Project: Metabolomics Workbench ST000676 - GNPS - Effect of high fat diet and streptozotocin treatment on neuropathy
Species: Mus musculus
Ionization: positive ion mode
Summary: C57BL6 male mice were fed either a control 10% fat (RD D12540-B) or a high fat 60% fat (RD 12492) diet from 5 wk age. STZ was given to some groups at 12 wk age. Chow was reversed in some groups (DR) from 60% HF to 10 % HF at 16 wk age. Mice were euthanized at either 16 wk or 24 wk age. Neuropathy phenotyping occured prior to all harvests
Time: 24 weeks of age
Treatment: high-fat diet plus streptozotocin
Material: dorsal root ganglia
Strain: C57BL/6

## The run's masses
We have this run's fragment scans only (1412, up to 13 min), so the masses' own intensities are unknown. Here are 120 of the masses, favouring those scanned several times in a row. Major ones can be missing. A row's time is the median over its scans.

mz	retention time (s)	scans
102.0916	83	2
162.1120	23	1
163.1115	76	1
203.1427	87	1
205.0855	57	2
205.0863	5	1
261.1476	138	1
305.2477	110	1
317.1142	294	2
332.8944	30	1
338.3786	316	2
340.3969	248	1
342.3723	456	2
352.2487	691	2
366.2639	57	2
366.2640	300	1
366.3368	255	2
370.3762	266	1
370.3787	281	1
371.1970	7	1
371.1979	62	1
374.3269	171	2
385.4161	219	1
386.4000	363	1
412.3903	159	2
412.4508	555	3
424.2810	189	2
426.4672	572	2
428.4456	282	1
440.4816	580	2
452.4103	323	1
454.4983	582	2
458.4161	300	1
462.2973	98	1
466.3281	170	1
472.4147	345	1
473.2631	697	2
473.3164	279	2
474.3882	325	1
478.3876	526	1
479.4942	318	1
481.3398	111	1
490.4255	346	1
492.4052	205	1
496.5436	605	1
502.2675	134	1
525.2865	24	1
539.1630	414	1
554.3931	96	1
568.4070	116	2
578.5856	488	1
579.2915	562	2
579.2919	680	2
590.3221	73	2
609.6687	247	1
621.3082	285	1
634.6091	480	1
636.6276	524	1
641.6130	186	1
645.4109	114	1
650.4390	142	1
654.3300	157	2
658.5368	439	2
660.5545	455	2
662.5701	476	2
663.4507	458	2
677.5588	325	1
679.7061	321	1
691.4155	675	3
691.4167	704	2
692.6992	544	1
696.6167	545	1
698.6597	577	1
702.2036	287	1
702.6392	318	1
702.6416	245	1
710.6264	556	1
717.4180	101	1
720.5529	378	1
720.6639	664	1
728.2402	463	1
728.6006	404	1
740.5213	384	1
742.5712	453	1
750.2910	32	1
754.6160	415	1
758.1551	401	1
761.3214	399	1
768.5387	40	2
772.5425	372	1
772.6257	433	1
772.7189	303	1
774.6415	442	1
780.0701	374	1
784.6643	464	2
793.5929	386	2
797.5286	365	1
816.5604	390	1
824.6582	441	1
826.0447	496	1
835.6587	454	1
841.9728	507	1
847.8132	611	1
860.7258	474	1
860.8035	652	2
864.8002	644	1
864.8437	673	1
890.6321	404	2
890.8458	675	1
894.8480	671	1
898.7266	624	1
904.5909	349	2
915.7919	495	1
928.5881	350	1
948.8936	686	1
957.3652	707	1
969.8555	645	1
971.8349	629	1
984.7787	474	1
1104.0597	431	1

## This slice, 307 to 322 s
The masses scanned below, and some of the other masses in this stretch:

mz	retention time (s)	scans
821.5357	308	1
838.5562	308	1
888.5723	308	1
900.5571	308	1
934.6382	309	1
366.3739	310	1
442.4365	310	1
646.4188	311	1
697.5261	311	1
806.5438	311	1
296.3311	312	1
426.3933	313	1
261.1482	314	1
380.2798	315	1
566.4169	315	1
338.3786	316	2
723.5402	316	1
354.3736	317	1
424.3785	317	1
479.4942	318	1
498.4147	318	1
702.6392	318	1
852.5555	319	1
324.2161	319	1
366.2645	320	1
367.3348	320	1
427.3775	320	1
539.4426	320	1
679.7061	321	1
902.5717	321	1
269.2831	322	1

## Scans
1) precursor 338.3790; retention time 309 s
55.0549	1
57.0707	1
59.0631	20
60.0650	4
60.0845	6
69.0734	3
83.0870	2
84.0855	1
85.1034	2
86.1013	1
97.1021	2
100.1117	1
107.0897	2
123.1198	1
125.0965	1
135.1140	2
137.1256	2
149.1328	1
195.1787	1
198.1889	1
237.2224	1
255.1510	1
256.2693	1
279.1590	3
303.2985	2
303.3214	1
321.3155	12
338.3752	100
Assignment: Low-mass fragments fit 100.1117 C6H14N+, 97.1021 C7H13+, 57.0707 C4H9+, 55.0549 C4H7+.

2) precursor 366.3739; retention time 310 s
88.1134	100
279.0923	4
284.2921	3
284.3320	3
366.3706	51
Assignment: The ion is C24H48NO+. This scan alone may not settle the call.

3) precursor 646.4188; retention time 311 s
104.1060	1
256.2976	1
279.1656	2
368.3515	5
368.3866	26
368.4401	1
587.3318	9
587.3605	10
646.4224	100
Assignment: A weak lead: LPC 24:0, C32H66NO7P, [M+K]+. This ion alone may not settle the call. Estimated probability 0.53.
Fragment ions: m/z 104.1060 C5H14NO+; m/z 368.3515 C23H46NO2+; m/z 368.3866 C24H50NO+; m/z 646.4224 precursor

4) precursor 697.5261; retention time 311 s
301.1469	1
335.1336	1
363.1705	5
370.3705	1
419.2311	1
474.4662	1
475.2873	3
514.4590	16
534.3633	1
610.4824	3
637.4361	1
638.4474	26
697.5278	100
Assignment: The ion is C37H75N2NaO6P+.

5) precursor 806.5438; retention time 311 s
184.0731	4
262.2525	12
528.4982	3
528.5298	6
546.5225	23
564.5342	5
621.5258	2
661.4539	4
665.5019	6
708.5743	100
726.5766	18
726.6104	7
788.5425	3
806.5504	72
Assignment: The ion is C42H80NO11S+. This scan alone may not settle the call.

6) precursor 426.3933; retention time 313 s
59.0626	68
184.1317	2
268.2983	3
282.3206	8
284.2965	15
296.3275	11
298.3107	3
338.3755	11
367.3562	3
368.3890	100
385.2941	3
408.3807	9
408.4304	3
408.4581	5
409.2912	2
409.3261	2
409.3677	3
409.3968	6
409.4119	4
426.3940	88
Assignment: The ion is C26H52NO3+. This scan alone may not settle the call. Estimated probability 0.96.
Fragment ions: m/z 284.2965 C18H38NO+; m/z 368.3890 C24H50NO+ loss of C2H2O2; m/z 426.3940 precursor

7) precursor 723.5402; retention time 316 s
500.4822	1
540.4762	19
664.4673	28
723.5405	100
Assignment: A weak lead: SM 34:2;O2, C39H77N2O6P, [M+Na]+. Estimated probability 0.55.
Fragment ions: m/z 664.4673 C36H68NNaO6P+ loss of C3H9N; m/z 723.5405 precursor

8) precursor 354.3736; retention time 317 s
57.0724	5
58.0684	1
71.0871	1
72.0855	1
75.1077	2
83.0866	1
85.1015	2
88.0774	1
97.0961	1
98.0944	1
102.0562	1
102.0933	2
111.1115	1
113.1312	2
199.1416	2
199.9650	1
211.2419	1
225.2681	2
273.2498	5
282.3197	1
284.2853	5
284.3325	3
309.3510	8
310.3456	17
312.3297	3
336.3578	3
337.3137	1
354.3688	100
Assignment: Candidate ion formulas, none certain: C23H48NO+, score 0.46. Low-mass fragments fit 85.1015 C6H13+, 83.0866 C6H11+.

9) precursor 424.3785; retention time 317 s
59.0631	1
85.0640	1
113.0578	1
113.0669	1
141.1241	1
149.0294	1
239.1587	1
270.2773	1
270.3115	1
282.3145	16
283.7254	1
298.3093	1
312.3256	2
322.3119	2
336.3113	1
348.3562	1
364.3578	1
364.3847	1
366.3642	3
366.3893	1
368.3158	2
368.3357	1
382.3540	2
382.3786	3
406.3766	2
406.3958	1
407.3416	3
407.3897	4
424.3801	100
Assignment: Ion formula probably C26H50NO3+. Estimated probability 0.54.
Fragment ions: m/z 85.0640 C5H9O+; m/z 282.3145 C19H40N+; m/z 298.3093 C19H40NO+; m/z 312.3256 C20H42NO+; m/z 322.3119 C21H40NO+; m/z 364.3578 C24H46NO+ loss of C2H4O2; m/z 368.3158 C22H42NO3+ loss of C4H8; m/z 424.3801 precursor

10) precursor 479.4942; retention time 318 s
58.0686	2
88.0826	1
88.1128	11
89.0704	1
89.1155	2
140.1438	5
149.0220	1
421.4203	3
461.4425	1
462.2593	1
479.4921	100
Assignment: Candidate ion formulas, none certain: C31H63N2O+, score 0.33. Low-mass fragments fit 140.1438 C9H18N+, 88.1128 C5H14N+.

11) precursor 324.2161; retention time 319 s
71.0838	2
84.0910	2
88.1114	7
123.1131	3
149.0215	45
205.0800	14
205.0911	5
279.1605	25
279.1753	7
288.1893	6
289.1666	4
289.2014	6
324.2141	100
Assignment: The ion is C18H30NO4+. This scan alone may not settle the call.

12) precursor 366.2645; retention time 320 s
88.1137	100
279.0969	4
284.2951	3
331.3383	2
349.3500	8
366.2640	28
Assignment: Ion formula probably C21H36NO4+. This scan alone may not settle the call. Some main peaks are unassigned, so the spectrum may be mixed.

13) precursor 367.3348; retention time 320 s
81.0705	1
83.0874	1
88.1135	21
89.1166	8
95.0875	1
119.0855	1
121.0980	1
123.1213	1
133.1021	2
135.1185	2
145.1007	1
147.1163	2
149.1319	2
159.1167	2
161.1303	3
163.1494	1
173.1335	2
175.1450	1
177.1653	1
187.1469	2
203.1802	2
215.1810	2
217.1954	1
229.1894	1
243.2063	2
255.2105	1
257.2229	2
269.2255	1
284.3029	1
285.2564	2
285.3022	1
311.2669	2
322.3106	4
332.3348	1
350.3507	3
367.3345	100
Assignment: Ion formula probably C27H43+. This ion alone may not settle the call.

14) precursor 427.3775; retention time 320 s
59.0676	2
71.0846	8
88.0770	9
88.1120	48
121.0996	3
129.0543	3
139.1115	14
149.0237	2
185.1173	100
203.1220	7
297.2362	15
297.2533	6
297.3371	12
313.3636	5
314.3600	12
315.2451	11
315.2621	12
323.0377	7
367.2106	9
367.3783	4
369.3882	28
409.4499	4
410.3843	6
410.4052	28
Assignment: Likely formula C26H50O4 ([M+H]+, ion C26H51O4+).

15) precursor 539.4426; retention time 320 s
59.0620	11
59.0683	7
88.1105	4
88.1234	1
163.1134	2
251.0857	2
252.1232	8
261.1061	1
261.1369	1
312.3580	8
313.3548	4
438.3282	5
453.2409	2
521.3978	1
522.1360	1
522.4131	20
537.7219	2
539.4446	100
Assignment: Ion formula probably C31H59N2O5+. This ion alone may not settle the call.

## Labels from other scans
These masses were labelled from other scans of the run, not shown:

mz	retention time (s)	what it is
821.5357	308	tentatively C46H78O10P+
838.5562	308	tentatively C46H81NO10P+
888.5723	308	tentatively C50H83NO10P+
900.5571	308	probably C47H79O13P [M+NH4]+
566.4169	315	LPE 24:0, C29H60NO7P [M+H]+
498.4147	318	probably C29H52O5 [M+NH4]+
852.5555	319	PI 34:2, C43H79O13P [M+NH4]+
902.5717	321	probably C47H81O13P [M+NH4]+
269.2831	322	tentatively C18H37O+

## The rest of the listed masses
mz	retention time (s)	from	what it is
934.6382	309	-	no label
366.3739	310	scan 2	probably C24H48NO+
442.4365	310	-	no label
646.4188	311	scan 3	tentatively LPC 24:0, C32H66NO7P [M+K]+
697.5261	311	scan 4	probably C37H75N2NaO6P+
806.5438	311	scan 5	probably C42H80NO11S+
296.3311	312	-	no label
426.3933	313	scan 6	probably C26H52NO3+
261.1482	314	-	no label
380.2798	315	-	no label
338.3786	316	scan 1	no label
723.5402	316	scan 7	tentatively SM 34:2;O2, C39H77N2O6P [M+Na]+
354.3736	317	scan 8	no label
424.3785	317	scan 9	tentatively C26H50NO3+
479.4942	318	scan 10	no label
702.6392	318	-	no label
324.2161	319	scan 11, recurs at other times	probably C18H30NO4+ (perhaps background, or a peak's tail)
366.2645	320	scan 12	tentatively C21H36NO4+ (the spectrum may be mixed)
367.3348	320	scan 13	tentatively C27H43+
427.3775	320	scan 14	probably C26H50O4 [M+H]+
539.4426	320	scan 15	tentatively C31H59N2O5+
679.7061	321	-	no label